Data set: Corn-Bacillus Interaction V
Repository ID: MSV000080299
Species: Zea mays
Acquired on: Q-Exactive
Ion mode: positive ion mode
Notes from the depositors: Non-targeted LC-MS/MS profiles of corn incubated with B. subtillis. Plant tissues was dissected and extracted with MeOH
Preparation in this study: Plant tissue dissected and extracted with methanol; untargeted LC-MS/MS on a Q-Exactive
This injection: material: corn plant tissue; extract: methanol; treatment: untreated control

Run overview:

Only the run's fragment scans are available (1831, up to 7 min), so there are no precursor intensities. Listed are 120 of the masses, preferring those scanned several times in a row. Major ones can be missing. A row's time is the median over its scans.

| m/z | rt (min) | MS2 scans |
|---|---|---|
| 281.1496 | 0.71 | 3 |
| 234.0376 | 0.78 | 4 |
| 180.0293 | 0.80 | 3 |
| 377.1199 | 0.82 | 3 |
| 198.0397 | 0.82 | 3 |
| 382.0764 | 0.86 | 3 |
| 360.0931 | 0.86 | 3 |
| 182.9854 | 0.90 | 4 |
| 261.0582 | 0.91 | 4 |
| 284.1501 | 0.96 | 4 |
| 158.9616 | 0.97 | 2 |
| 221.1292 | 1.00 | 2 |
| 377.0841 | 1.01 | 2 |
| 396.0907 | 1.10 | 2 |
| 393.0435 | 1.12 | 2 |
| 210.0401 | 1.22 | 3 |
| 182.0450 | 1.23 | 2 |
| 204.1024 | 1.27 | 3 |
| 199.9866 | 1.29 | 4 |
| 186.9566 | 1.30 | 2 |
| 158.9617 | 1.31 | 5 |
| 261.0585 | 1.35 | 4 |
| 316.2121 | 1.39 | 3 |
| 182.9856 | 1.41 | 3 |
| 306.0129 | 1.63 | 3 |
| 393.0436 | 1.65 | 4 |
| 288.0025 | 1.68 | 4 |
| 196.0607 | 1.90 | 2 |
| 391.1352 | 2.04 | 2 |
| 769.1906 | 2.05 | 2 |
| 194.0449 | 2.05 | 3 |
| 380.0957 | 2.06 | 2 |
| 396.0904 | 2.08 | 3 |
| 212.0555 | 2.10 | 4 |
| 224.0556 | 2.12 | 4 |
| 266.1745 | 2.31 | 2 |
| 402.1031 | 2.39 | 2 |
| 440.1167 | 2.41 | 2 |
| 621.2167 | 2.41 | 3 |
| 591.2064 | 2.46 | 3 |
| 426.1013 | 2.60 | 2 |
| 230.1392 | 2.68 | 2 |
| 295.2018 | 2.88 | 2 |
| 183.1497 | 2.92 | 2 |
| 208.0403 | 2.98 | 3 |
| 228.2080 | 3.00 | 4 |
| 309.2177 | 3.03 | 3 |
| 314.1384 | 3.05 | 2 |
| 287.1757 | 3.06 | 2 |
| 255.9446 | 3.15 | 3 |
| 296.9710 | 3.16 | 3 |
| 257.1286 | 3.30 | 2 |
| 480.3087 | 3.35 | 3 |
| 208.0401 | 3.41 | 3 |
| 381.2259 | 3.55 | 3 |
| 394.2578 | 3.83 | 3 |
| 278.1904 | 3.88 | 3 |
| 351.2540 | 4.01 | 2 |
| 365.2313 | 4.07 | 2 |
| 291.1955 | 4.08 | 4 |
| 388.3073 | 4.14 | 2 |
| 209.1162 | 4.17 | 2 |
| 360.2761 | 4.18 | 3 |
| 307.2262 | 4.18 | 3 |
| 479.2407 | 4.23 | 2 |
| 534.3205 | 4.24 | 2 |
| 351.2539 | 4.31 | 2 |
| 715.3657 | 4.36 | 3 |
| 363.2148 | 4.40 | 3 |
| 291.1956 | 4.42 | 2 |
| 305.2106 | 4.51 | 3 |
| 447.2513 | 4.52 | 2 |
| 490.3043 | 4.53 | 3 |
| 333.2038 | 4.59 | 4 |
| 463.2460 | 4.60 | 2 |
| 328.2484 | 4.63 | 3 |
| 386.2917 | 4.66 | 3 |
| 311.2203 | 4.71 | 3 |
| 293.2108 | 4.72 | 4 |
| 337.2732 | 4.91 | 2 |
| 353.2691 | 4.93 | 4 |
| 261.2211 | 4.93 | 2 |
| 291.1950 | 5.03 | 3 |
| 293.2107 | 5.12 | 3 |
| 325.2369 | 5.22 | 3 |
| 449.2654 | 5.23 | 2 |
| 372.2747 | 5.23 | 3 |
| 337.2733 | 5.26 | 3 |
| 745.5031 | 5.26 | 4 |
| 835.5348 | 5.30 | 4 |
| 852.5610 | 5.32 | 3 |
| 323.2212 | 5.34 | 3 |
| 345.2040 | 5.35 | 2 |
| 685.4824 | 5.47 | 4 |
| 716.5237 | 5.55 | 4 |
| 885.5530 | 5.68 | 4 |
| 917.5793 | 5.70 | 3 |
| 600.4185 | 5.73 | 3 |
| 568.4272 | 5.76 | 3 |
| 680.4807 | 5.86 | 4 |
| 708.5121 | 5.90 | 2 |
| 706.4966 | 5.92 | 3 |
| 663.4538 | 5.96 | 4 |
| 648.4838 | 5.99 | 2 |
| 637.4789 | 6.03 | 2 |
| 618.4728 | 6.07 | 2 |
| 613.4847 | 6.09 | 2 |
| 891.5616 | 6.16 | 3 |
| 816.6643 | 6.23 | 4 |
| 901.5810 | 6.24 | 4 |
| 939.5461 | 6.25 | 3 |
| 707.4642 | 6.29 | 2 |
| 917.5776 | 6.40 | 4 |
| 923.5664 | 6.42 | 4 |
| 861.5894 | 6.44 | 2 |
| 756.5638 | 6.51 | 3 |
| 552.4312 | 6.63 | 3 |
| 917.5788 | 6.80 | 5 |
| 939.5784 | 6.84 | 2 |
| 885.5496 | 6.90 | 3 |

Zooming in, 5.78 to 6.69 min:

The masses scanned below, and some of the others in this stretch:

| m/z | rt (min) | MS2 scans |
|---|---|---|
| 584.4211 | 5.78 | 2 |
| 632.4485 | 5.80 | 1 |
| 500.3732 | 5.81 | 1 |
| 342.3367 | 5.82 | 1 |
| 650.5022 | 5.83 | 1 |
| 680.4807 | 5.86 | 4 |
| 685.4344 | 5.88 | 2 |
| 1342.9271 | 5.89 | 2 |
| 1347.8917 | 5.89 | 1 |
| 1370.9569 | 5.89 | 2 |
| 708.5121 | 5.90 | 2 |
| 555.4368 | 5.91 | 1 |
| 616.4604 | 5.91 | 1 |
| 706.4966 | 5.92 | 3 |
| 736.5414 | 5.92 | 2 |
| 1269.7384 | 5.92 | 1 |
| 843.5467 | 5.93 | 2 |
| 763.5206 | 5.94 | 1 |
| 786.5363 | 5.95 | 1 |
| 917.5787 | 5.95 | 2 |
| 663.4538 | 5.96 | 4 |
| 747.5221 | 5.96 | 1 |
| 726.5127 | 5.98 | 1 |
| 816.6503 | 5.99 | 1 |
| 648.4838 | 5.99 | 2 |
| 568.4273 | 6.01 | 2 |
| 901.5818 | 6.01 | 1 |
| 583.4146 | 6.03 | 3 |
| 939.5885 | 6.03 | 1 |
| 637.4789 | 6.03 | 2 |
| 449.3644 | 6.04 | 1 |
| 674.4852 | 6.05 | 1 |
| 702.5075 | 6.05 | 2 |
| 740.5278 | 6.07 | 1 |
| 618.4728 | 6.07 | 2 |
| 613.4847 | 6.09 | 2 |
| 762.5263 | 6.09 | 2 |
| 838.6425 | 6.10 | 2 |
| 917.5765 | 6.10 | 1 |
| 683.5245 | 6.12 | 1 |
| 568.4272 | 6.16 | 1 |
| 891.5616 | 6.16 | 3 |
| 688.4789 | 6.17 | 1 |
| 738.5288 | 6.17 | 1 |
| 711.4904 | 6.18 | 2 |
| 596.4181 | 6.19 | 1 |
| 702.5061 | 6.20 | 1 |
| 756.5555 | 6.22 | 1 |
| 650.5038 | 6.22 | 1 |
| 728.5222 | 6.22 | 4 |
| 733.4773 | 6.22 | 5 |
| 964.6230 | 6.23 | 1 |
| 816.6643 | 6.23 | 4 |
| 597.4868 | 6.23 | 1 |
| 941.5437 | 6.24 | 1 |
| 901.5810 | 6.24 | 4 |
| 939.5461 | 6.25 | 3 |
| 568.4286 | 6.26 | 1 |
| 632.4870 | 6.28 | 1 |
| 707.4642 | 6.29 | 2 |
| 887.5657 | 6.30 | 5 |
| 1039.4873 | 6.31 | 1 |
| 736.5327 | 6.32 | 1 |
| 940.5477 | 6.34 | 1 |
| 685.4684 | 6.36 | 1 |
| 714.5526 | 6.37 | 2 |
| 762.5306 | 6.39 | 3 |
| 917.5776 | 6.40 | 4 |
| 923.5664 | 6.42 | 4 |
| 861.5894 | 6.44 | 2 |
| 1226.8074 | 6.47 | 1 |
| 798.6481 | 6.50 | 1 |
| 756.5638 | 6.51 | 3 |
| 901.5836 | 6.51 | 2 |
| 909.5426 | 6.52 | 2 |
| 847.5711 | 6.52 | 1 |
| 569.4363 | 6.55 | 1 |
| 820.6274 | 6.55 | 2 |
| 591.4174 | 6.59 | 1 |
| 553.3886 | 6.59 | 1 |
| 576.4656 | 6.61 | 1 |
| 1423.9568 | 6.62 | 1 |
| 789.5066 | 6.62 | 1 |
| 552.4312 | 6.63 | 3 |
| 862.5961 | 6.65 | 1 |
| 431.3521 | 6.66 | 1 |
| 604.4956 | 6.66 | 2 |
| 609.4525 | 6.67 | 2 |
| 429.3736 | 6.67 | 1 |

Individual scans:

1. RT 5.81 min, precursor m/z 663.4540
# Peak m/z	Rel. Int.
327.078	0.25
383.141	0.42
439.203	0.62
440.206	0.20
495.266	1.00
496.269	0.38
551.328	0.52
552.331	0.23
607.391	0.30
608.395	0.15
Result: [M+H]+, C42H63O4P, CC(C)(C)c1ccc(OP(=O)(Oc2ccc(C(C)(C)C)cc2C(C)(C)C)Oc2ccc(C(C)(C)C)cc2C(C)(C)C)c(C(C)(C)C)c1, Tris(2,4-di-tert-butylphenyl)phosphate [level 2]. Class: Organic acids and derivatives / Organic phosphoric acids and derivatives.
Peak assignments:
327.078 C18H16O4P+
383.141 C22H24O4P+
439.203 C26H32O4P+
495.266 C30H40O4P+
551.328 C34H48O4P+
607.391 C38H56O4P+
608.395 C38H57O4P+•

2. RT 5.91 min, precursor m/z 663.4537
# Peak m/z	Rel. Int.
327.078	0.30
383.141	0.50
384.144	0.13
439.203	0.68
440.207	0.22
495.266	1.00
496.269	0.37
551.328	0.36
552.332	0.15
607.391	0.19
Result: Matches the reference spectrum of Tris(2,4-di-tert-butylphenyl)phosphate. Formula C42H63O4P, ion [M+H]+, structure CC(C)(C)c1ccc(OP(=O)(Oc2ccc(C(C)(C)C)cc2C(C)(C)C)Oc2ccc(C(C)(C)C)cc2C(C)(C)C)c(C(C)(C)C)c1. Belongs to Organic acids and derivatives > Organic phosphoric acids and derivatives.
Peak assignments:
327.078 C18H16O4P+
383.141 C22H24O4P+
439.203 C26H32O4P+
495.266 C30H40O4P+
551.328 C34H48O4P+
607.391 C38H56O4P+

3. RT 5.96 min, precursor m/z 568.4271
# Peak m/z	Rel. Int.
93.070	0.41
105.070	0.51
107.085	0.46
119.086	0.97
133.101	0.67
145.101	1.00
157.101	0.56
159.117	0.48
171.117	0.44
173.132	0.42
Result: Small ions: 173.132 C13H17+, 171.117 C13H15+, 159.117 C12H15+, 157.101 C12H13+, 145.101 C11H13+, 133.101 C10H13+, 119.086 C9H11+, 107.085 C8H11+, 105.070 C8H9+, 93.070 C7H9+. No confident formula. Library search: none.

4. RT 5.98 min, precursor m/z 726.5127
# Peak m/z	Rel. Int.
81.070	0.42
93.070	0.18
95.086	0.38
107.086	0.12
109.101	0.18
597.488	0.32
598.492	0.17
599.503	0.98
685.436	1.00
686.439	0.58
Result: Tentative composition C40H73NO8P+. This scan alone may not settle the call. Confidence 0.82.
Peak assignments:
81.070 C6H9+
93.070 C7H9+
95.086 C7H11+
107.086 C8H11+
109.101 C8H13+
598.492 C35H69NO4P+
599.503 C39H67O4+

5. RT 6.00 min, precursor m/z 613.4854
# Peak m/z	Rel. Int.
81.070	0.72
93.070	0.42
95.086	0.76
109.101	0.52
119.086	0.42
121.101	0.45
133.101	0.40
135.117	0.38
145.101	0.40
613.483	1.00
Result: Likely formula C39H64O5 ([M+H]+, ion C39H65O5+). Confidence 0.94. Likely class: Glycerolipids.
Peak assignments:
81.070 C6H9+
93.070 C7H9+
95.086 C7H11+
109.101 C8H13+
119.086 C9H11+
121.101 C9H13+
133.101 C10H13+
135.117 C10H15+
145.101 C11H13+
613.483 C39H65O5+ precursor

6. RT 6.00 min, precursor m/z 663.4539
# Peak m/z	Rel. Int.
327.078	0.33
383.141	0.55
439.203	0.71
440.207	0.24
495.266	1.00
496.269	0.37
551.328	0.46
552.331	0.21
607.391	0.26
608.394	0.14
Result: Neutral formula C42H63O4P ([M+H]+); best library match Tris(2,4-di-tert-butylphenyl)phosphate, SMILES CC(C)(C)c1ccc(OP(=O)(Oc2ccc(C(C)(C)C)cc2C(C)(C)C)Oc2ccc(C(C)(C)C)cc2C(C)(C)C)c(C(C)(C)C)c1.
Peak assignments:
327.078 C18H16O4P+
383.141 C22H24O4P+
439.203 C26H32O4P+
495.266 C30H40O4P+
551.328 C34H48O4P+
607.391 C38H56O4P+

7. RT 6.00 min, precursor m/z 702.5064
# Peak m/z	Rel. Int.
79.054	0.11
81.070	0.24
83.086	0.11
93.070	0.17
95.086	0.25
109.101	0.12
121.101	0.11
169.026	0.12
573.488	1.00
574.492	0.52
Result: Tentative composition C38H73NO8P+. Confidence 0.68.
Peak assignments:
79.054 C6H7+
81.070 C6H9+
83.086 C6H11+
93.070 C7H9+
95.086 C7H11+
109.101 C8H13+
121.101 C9H13+
169.026 C4H10O5P+
573.488 C37H65O4+
Possible structures for C38H69O8P [M+NH4]+ (probability):
CCC=CCC=CCC=CCCCCCCCC(=O)OC(COC(=O)CCCCCCCCCCCCCCC)COP(=O)(O)OC: 13%
none of these: 87%

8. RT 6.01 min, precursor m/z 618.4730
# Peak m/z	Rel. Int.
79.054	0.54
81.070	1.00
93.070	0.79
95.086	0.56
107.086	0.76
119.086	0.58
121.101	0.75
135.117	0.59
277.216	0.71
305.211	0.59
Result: Tentative composition C37H64NO6+. Confidence 0.57.
Peak assignments:
79.054 C6H7+
81.070 C6H9+
93.070 C7H9+
95.086 C7H11+
107.086 C8H11+
119.086 C9H11+
121.101 C9H13+
135.117 C10H15+
277.216 C18H29O2+
305.211 C19H29O3+

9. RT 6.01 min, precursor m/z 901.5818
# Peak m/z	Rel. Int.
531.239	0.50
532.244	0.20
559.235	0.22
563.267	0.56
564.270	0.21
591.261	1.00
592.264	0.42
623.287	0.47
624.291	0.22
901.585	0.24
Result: Tentative composition C56H77N4O6+. This scan alone may not settle the call. Confidence 0.72.
Peak assignments:
531.239 C33H31N4O3+
559.235 C34H31N4O4+
563.267 C34H35N4O4+
591.261 C35H35N4O5+
623.287 C36H39N4O6+
901.585 C56H77N4O6+ precursor
Possible structures for C56H76N4O6 [M+H]+ (probability):
C=CC1=C(C)C2=NC1=CC1=NC(=CC3=C(C)C4=C(O)C(OC)(C(=O)OC)C(=C5NC(=C2)C(C)C5CCC(=O)OCC=C(C)CCCC(C)CCCC(C)CCCC(C)C)C4=N3)C(CC)=C1C: 12%
none of these: 88%

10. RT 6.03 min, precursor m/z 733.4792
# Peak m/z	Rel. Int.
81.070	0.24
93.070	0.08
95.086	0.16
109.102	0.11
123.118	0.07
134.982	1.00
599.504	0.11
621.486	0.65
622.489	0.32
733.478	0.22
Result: [M+Na]+ of C40H71O8P; a weak lead is CCCCCC=CCC=CCCCCCCCC(=O)OCC(COP(=O)(O)OC)OC(=O)CCCCCCCC=CCC=CCCCCC or something close to it. This scan alone may not settle the call. Confidence 0.58.
Peak assignments:
81.070 C6H9+
93.070 C7H9+
95.086 C7H11+
109.102 C8H13+
134.982 CH5NaO4P+
733.478 C40H71NaO8P+ precursor

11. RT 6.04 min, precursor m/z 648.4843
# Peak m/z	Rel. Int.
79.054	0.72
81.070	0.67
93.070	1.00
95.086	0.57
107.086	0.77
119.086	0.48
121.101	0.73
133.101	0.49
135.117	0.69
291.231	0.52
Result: Candidate ion formulas, none certain: C38H66NO7+ 0.51. Assuming C38H66NO7+: peaks explained: 291.231 C19H31O2+, 135.117 C10H15+, 133.101 C10H13+, 121.101 C9H13+, 119.086 C9H11+, 107.086 C8H11+, 95.086 C7H11+, 93.070 C7H9+, 81.070 C6H9+, 79.054 C6H7+. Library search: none.

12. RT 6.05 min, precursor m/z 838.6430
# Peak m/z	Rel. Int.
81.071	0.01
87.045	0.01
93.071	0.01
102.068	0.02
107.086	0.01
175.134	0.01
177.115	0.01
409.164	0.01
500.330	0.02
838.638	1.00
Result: Likely the lipid HexCer 40:1;O4 (C46H89NO10, [M+Na]+). Another ion of the same compound would help confirm this. Confidence 0.72.
Peak assignments:
81.071 C6H9+
87.045 C4H7O2+
93.071 C7H9+
107.086 C8H11+
838.638 C46H89NNaO10+ precursor

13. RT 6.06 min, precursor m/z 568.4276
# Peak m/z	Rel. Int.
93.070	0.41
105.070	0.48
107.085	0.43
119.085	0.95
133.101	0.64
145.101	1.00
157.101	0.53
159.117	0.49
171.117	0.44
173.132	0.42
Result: Small ions: 173.132 C13H17+, 171.117 C13H15+, 159.117 C12H15+, 157.101 C12H13+, 145.101 C11H13+, 133.101 C10H13+, 119.085 C9H11+, 107.085 C8H11+, 105.070 C8H9+, 93.070 C7H9+. Candidate ion formulas, none certain: C36H59NO2P+ 0.09. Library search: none.

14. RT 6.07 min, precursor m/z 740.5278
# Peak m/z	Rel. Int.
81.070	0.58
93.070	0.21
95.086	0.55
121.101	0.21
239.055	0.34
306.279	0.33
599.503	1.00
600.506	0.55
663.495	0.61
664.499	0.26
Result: Tentative composition C41H75NO8P+. Confidence 0.59. Likely class: Glycerophospholipids.
Peak assignments:
81.070 C6H9+
93.070 C7H9+
95.086 C7H11+
121.101 C9H13+
306.279 C20H36NO+
599.503 C39H67O4+
663.495 C36H72O8P+

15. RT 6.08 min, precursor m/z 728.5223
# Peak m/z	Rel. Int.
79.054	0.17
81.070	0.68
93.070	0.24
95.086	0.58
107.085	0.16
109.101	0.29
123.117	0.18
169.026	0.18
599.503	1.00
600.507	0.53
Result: Likely CCCCCC=CCC=CCCCCCCCC(=O)OCC(COP(=O)(O)OC)OC(=O)CCCCCCCC=CCC=CCCCCC or a close isomer (C40H71O8P, [M+NH4]+). Confidence 0.72.
Peak assignments:
79.054 C6H7+
81.070 C6H9+
93.070 C7H9+
95.086 C7H11+
107.085 C8H11+
109.101 C8H13+
123.117 C9H15+
169.026 C4H10O5P+
599.503 C39H67O4+

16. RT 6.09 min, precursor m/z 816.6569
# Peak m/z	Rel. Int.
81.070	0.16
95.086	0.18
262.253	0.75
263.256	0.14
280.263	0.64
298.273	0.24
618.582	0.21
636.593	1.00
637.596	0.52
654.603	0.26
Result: Likely formula C46H89NO10 ([M+H]+, ion C46H90NO10+). Confidence 0.85.
Peak assignments:
81.070 C6H9+
95.086 C7H11+
262.253 C18H32N+
280.263 C18H34NO+
298.273 C18H36NO2+
618.582 C40H76NO3+
636.593 C40H78NO4+
637.596 C44H77O2+
654.603 C40H80NO5+

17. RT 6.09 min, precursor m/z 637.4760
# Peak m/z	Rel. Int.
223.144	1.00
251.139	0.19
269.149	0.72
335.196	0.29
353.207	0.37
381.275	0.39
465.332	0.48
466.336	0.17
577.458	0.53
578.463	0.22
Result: Mass differences fit C2H4O2 to 577.458. No confident formula. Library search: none.

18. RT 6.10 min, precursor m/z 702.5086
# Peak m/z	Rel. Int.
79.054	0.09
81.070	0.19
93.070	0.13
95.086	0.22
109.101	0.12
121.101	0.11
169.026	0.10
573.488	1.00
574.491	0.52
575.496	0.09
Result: Tentative composition C38H73NO8P+. Confidence 0.68.
Peak assignments:
79.054 C6H7+
81.070 C6H9+
93.070 C7H9+
95.086 C7H11+
109.101 C8H13+
121.101 C9H13+
169.026 C4H10O5P+
573.488 C37H65O4+

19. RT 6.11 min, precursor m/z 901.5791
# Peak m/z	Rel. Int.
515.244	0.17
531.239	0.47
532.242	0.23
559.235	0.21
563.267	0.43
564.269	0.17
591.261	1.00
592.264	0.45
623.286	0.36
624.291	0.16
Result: Likely formula C56H76N4O6 ([M+H]+, ion C56H77N4O6+). Confidence 0.74.
Peak assignments:
531.239 C33H31N4O3+
559.235 C34H31N4O4+
563.267 C34H35N4O4+
591.261 C35H35N4O5+
623.286 C36H39N4O6+
Possible structures for C56H76N4O6 [M+H]+ (probability):
C=CC1=C(C)C2=NC1=CC1=NC(=CC3=C(C)C4=C(O)C(OC)(C(=O)OC)C(=C5NC(=C2)C(C)C5CCC(=O)OCC=C(C)CCCC(C)CCCC(C)CCCC(C)C)C4=N3)C(CC)=C1C: 19%
none of these: 81%

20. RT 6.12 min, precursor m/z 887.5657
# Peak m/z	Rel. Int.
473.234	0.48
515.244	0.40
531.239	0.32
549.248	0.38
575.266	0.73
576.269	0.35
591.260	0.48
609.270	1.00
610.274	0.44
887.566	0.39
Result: Tentative composition C55H75N4O6+. Confidence 0.58. Likely class: Tetrapyrroles and derivatives.
Peak assignments:
531.239 C33H31N4O3+
549.248 C33H33N4O4+
575.266 C35H35N4O4+
591.260 C35H35N4O5+
609.270 C35H37N4O6+
887.566 C55H75N4O6+ precursor
Possible structures for C55H74N4O6 [M+H]+ (probability):
Bacteriochlorophyll B, CC=C1c2cc3[nH]c4c(c3C)C(=O)C(C(=O)OC)c4c3nc(cc4[nH]c(cc(n2)C1C)c(C(C)=O)c4C)C(C)C3CCC(=O)OCC=C(C)CCCC(C)CCCC(C)CCCC(C)C: 20%
C=Cc1c2[nH]c(c1C)C=C1NC(=C3c4[nH]c(c(C)c4C(=O)C3C(=O)OC)C=c3[nH]c(c(C=O)c3CC)=C2)C(CCC(=O)OCC=C(C)CCCC(C)CCCC(C)CCCC(C)C)C1C: 4%
none of these: 76%

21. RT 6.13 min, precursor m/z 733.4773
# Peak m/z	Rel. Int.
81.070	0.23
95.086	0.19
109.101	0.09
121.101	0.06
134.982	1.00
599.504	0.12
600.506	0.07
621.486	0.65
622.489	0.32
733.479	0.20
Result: [M+Na]+ of C40H71O8P; a weak lead is CCCCCC=CCC=CCCCCCCCC(=O)OCC(COP(=O)(O)OC)OC(=O)CCCCCCCC=CCC=CCCCCC or something close to it. This scan alone may not settle the call. Confidence 0.56.
Peak assignments:
81.070 C6H9+
95.086 C7H11+
109.101 C8H13+
121.101 C9H13+
134.982 CH5NaO4P+
733.479 C40H71NaO8P+ precursor

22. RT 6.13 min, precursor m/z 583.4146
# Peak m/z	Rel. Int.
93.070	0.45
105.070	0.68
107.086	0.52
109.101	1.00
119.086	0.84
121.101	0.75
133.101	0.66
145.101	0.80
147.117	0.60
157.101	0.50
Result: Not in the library, but it fragments like Astaxanthin (CC(C=CC=C(C)C=CC1C(C)C(=O)C(=O)CC1(C)C)=CC=CC=C(C)C=CC=C(C)C=CC1C(C)C(=O)C(=O)CC1(C)C) offset by -13.9793 = +H2 -O. Likely C40H54O3, observed as [M+H]+. The formula is firmer than the structure.
Peak assignments:
93.070 C7H9+
105.070 C8H9+
107.086 C8H11+
109.101 C8H13+
119.086 C9H11+
121.101 C9H13+
133.101 C10H13+
145.101 C11H13+
147.117 C11H15+
157.101 C12H13+

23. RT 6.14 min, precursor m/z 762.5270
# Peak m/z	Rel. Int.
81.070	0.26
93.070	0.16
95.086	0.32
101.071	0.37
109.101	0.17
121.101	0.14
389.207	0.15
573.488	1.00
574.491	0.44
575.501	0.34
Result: [M+NH4]+ of PG 34:3, C40H73O10P (rule-based lipid annotation).
Peak assignments:
81.070 C6H9+
93.070 C7H9+
95.086 C7H11+
109.101 C8H13+
121.101 C9H13+
389.207 C19H34O6P+
573.488 C37H65O4+
575.501 C37H67O4+

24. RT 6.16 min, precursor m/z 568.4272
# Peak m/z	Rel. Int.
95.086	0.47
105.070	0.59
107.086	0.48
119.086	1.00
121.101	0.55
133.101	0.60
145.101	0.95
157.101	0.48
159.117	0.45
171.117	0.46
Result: Small ions: 171.117 C13H15+, 159.117 C12H15+, 157.101 C12H13+, 145.101 C11H13+, 133.101 C10H13+, 121.101 C9H13+, 119.086 C9H11+, 107.086 C8H11+, 105.070 C8H9+, 95.086 C7H11+. No confident formula. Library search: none.

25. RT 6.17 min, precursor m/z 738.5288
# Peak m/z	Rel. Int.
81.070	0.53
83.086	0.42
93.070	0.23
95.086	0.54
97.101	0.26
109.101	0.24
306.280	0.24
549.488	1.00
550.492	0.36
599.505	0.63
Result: The ion is best explained as C38H77NO10P+.
Peak assignments:
81.070 C6H9+
83.086 C6H11+
93.070 C7H9+
95.086 C7H11+
97.101 C7H13+
109.101 C8H13+
306.280 C20H36NO+
549.488 C35H65O4+

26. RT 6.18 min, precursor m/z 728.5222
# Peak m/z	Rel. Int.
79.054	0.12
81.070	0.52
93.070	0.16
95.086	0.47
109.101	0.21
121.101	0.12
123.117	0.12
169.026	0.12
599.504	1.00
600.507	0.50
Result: Tentative composition C40H75NO8P+. Confidence 0.85.
Peak assignments:
79.054 C6H7+
81.070 C6H9+
93.070 C7H9+
95.086 C7H11+
109.101 C8H13+
121.101 C9H13+
123.117 C9H15+
169.026 C4H10O5P+
599.504 C39H67O4+
600.507 C35H71NO4P+

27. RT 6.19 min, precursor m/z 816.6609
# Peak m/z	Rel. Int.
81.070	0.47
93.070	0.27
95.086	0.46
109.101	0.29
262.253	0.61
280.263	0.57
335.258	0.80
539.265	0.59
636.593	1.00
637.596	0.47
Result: Likely formula C46H89NO10 ([M+H]+, ion C46H90NO10+). This scan alone may not settle the call. Confidence 0.77.
Peak assignments:
81.070 C6H9+
93.070 C7H9+
95.086 C7H11+
109.101 C8H13+
262.253 C18H32N+
280.263 C18H34NO+
335.258 C21H35O3+
636.593 C40H78NO4+

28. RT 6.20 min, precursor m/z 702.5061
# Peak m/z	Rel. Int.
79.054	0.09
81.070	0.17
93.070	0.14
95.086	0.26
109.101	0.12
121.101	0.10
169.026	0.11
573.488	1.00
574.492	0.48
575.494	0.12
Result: Tentative composition C38H73NO8P+. Confidence 0.68.
Peak assignments:
79.054 C6H7+
81.070 C6H9+
93.070 C7H9+
95.086 C7H11+
109.101 C8H13+
121.101 C9H13+
169.026 C4H10O5P+
573.488 C37H65O4+

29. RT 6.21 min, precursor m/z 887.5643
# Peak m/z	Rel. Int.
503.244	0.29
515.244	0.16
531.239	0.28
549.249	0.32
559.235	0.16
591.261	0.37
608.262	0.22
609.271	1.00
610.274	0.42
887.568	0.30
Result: Likely formula C55H74N4O6 ([M+H]+, ion C55H75N4O6+). Confidence 0.85. Likely class: Tetrapyrroles and derivatives. This scan alone may not settle the call.
Peak assignments:
531.239 C33H31N4O3+
549.249 C33H33N4O4+
559.235 C34H31N4O4+
591.261 C35H35N4O5+
608.262 C35H36N4O6+•
609.271 C35H37N4O6+
887.568 C55H75N4O6+ precursor
Possible structures for C55H74N4O6 [M+H]+ (probability):
Bacteriochlorophyll B, CC=C1c2cc3[nH]c4c(c3C)C(=O)C(C(=O)OC)c4c3nc(cc4[nH]c(cc(n2)C1C)c(C(C)=O)c4C)C(C)C3CCC(=O)OCC=C(C)CCCC(C)CCCC(C)CCCC(C)C: 15%
C=Cc1c2[nH]c(c1C)C=C1NC(=C3c4[nH]c(c(C)c4C(=O)C3C(=O)OC)C=c3[nH]c(c(C=O)c3CC)=C2)C(CCC(=O)OCC=C(C)CCCC(C)CCCC(C)CCCC(C)C)C1C: 5%
C=CC1=C(C)C2=NC1=CC1=NC(=CC3=C(C)C4=C(O)C(C(=O)OC)C(=C5NC(=C2)C(C)C5CCC(=O)OCC=C(C)CCCC(C)CCCC(C)CCCC(C)C)C4=N3)C(CC)=C1OC: 3%
none of these: 77%

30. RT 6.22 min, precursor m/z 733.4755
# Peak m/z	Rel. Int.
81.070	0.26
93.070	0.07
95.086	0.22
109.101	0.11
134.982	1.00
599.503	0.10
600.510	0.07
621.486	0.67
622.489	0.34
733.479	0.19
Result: [M+Na]+ of C40H71O8P; a weak lead is CCCCCC=CCC=CCCCCCCCC(=O)OCC(COP(=O)(O)OC)OC(=O)CCCCCCCC=CCC=CCCCCC or something close to it. Confidence 0.61.
Peak assignments:
81.070 C6H9+
93.070 C7H9+
95.086 C7H11+
109.101 C8H13+
134.982 CH5NaO4P+
733.479 C40H71NaO8P+ precursor

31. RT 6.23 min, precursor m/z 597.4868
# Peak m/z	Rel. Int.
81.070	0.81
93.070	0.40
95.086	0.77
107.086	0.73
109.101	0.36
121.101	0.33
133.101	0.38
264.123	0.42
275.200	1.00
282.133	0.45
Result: Composition C39H65O4+; not identified further. Confidence 1.00.
Peak assignments:
81.070 C6H9+
93.070 C7H9+
95.086 C7H11+
107.086 C8H11+
109.101 C8H13+
121.101 C9H13+
133.101 C10H13+
275.200 C18H27O2+

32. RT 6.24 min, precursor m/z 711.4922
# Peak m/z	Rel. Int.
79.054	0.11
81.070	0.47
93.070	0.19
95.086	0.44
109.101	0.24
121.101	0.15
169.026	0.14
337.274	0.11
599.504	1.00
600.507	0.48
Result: [M+H]+ of C40H71O8P; a weak lead is CCCCCC=CCC=CCCCCCCCC(=O)OCC(COP(=O)(O)OC)OC(=O)CCCCCCCC=CCC=CCCCCC or something close to it. Confidence 0.56.
Peak assignments:
79.054 C6H7+
81.070 C6H9+
93.070 C7H9+
95.086 C7H11+
109.101 C8H13+
121.101 C9H13+
169.026 C4H10O5P+
337.274 C21H37O3+
599.504 C39H67O4+

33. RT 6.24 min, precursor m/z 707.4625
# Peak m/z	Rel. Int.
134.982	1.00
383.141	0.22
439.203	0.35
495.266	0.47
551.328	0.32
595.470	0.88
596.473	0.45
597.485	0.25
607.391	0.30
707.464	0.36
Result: Tentative composition C38H69NaO8P+. This scan alone may not settle the call. Confidence 0.77.
Peak assignments:
134.982 CH5NaO4P+
597.485 C37H66NaO4+
707.464 C38H69NaO8P+ precursor
Possible structures for C38H69O8P [M+Na]+ (probability):
CCC=CCC=CCC=CCCCCCCCC(=O)OC(COC(=O)CCCCCCCCCCCCCCC)COP(=O)(O)OC: 12%
CCCC=CCC=CCCCCCCCC(=O)OC(COC(=O)CCCCCCCC=CCCCCCCCC)COP(=O)(O)OC: 4%
CCC=CCC=CCC=CCCCCCCCCCC(=O)OC(COC(=O)CCCCCCCCCCCCC)COP(=O)(O)OC: 4%
none of these: 80%

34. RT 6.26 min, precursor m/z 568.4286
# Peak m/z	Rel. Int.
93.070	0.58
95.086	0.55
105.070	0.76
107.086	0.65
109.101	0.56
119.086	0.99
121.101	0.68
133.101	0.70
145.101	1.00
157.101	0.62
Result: Small ions: 157.101 C12H13+, 145.101 C11H13+, 133.101 C10H13+, 121.101 C9H13+, 119.086 C9H11+, 109.101 C8H13+, 107.086 C8H11+, 105.070 C8H9+, 95.086 C7H11+, 93.070 C7H9+. Candidate ion formulas, none certain: C36H59NO2P+ 0.09. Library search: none.

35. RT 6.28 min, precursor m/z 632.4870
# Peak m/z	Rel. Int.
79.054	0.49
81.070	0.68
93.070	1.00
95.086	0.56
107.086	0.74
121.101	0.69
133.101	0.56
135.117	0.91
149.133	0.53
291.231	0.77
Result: Formula C38H65NO6 ([M+H]+), rings plus double bonds: 7. No structure assigned.
Peak assignments:
79.054 C6H7+
81.070 C6H9+
93.070 C7H9+
95.086 C7H11+
107.086 C8H11+
121.101 C9H13+
133.101 C10H13+
135.117 C10H15+
149.133 C11H17+
291.231 C19H31O2+

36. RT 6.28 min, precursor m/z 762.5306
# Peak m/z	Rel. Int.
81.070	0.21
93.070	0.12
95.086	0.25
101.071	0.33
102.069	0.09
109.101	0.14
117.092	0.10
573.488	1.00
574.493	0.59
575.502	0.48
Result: Tentative composition C40H77NO10P+. Confidence 0.58.
Peak assignments:
81.070 C6H9+
93.070 C7H9+
95.086 C7H11+
109.101 C8H13+
117.092 C6H13O2+
573.488 C37H65O4+
574.493 C33H69NO4P+
575.502 C37H67O4+

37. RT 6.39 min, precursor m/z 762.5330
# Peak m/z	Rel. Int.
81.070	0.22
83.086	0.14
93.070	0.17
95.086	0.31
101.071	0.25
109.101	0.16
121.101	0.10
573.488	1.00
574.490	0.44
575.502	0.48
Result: PG 34:3, C40H73O10P, [M+NH4]+; phosphatidylglycerol (or its isomer BMP) by its class-specific fragments.
Peak assignments:
81.070 C6H9+
83.086 C6H11+
93.070 C7H9+
95.086 C7H11+
109.101 C8H13+
121.101 C9H13+
573.488 C37H65O4+
575.502 C37H67O4+

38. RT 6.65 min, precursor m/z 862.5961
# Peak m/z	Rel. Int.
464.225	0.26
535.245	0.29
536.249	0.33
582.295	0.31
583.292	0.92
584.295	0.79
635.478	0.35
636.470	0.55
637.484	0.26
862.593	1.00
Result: No confident formula. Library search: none.

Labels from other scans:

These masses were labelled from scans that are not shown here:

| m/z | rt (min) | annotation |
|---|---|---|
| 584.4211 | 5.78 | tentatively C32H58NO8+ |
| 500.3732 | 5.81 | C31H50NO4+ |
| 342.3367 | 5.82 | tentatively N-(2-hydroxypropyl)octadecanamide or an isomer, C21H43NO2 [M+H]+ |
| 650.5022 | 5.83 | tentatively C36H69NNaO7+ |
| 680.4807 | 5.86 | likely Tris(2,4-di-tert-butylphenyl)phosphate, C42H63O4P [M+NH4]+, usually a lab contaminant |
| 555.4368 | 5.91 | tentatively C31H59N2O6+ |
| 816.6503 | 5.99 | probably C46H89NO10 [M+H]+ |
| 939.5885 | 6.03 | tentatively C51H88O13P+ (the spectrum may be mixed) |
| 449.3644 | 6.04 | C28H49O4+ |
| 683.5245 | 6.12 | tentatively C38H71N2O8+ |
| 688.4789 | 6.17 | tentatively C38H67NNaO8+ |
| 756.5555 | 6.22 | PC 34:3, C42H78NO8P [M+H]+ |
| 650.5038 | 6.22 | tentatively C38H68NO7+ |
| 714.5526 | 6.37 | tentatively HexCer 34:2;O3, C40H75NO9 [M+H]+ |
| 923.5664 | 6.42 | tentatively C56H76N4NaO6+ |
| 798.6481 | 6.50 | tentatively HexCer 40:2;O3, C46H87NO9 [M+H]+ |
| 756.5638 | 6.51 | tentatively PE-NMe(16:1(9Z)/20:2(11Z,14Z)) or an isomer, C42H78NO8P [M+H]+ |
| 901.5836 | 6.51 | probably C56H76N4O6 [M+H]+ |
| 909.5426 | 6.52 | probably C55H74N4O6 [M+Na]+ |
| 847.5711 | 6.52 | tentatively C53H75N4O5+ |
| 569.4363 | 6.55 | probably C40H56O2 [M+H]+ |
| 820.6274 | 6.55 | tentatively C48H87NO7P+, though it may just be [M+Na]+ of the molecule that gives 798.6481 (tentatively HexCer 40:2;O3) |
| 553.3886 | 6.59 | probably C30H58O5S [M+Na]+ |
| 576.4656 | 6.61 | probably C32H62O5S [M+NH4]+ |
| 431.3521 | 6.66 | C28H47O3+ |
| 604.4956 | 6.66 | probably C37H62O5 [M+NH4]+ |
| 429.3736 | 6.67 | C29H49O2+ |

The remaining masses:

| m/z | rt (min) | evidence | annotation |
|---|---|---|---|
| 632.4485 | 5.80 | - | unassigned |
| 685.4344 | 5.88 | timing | probably [M+Na]+ of the molecule that gives 663.4538 (putatively Tris(2,4-di-tert-butylphenyl)phosphate), usually a lab contaminant |
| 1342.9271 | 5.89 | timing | probably [2M+NH4]+ of the molecule that gives 663.4538 (putatively Tris(2,4-di-tert-butylphenyl)phosphate), usually a lab contaminant |
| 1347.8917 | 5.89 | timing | probably [2M+Na]+ of the molecule that gives 663.4538 (putatively Tris(2,4-di-tert-butylphenyl)phosphate), usually a lab contaminant |
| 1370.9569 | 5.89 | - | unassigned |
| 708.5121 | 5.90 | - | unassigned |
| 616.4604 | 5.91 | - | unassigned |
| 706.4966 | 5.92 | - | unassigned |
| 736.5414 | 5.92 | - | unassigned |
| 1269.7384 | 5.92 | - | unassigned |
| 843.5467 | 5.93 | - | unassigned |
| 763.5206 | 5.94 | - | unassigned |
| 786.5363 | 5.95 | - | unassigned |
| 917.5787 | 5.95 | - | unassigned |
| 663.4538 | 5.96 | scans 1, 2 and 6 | putatively Tris(2,4-di-tert-butylphenyl)phosphate, C42H63O4P [M+H]+, usually a lab contaminant |
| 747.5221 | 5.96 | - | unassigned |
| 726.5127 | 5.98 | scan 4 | tentatively C40H73NO8P+ |
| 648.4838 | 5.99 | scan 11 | unassigned |
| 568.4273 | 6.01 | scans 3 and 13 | unassigned |
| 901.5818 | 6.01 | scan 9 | tentatively C56H77N4O6+ |
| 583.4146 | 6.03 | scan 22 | probably C40H54O3 [M+H]+ |
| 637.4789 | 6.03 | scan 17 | unassigned |
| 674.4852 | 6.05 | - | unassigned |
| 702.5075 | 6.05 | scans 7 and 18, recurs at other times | tentatively C38H73NO8P+ (perhaps background, or a peak's tail) |
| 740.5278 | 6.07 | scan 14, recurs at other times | tentatively C41H75NO8P+ (perhaps background, or a peak's tail) |
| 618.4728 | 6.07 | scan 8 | tentatively C37H64NO6+ |
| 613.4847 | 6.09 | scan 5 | probably C39H64O5 [M+H]+ |
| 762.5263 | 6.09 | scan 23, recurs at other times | PG 34:3 or its isomer BMP, C40H73O10P [M+NH4]+ (perhaps background, or a peak's tail) |
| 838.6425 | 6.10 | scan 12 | likely HexCer 40:1;O4, C46H89NO10 [M+Na]+ |
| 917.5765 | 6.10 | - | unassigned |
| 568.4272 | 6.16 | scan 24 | unassigned |
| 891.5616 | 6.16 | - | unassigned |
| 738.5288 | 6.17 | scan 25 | C38H77NO10P+ |
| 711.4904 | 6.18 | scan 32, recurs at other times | tentatively CCCCCC=CCC=CCCCCCCCC(=O)OCC(COP(=O)(O)OC)OC(=O)CCCCCCCC=CCC=CCCCCC or an isomer, C40H71O8P [M+H]+ (perhaps background, or a peak's tail) |
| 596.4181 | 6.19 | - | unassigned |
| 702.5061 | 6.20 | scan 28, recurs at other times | tentatively C38H73NO8P+ (perhaps background, or a peak's tail) |
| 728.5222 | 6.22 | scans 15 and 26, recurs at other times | likely CCCCCC=CCC=CCCCCCCCC(=O)OCC(COP(=O)(O)OC)OC(=O)CCCCCCCC=CCC=CCCCCC or an isomer, C40H71O8P [M+NH4]+ (perhaps background, or a peak's tail) |
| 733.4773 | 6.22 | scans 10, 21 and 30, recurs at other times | tentatively CCCCCC=CCC=CCCCCCCCC(=O)OCC(COP(=O)(O)OC)OC(=O)CCCCCCCC=CCC=CCCCCC or an isomer, C40H71O8P [M+Na]+ (perhaps background, or a peak's tail) |
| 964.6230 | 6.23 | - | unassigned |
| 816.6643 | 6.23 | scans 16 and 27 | probably C46H89NO10 [M+H]+ |
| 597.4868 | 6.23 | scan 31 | C39H65O4+ |
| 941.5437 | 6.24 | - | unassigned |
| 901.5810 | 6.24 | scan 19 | probably C56H76N4O6 [M+H]+ |
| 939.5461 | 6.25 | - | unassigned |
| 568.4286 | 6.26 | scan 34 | unassigned |
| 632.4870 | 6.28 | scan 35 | probably C38H65NO6 [M+H]+ |
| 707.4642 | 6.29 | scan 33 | tentatively C38H69NaO8P+ |
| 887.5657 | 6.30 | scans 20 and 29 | probably C55H74N4O6 [M+H]+ |
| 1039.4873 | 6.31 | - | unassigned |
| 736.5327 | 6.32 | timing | probably [M+Na]+ of the molecule that gives 714.5526 (tentatively HexCer 34:2;O3) |
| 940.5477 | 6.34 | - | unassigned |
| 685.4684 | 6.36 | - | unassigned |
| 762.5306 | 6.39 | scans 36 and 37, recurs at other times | PG 34:3 or its isomer BMP, C40H73O10P [M+NH4]+ (perhaps background, or a peak's tail) |
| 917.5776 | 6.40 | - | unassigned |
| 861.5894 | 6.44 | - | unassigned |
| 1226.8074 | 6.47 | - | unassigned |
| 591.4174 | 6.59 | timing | probably [M+Na]+ of the molecule that gives 569.4363 (C40H56O2) |
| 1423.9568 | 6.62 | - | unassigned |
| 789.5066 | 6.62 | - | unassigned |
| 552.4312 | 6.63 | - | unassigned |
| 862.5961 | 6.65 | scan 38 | unassigned |
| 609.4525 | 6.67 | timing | probably [M+Na]+ of the molecule that gives 604.4956 (C37H62O5) |

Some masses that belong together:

- At 5.96 min, 4 masses probably come from one molecule, putatively Tris(2,4-di-tert-butylphenyl)phosphate (C42H63O4P), usually a lab contaminant: 663.4538 [M+H]+, 685.4344 [M+Na]+, 1347.8917 [2M+Na]+ and 1342.9271 [2M+NH4]+.
- At 6.37 min, 2 masses probably come from one molecule, tentatively HexCer 34:2;O3 (C40H75NO9): 714.5526 [M+H]+ and 736.5327 [M+Na]+.
- At 6.55 min, 2 masses probably come from one molecule, C40H56O2: 569.4363 [M+H]+ and 591.4174 [M+Na]+.
- At 6.66 min, 2 masses probably come from one molecule, C37H62O5: 604.4956 [M+NH4]+ and 609.4525 [M+Na]+.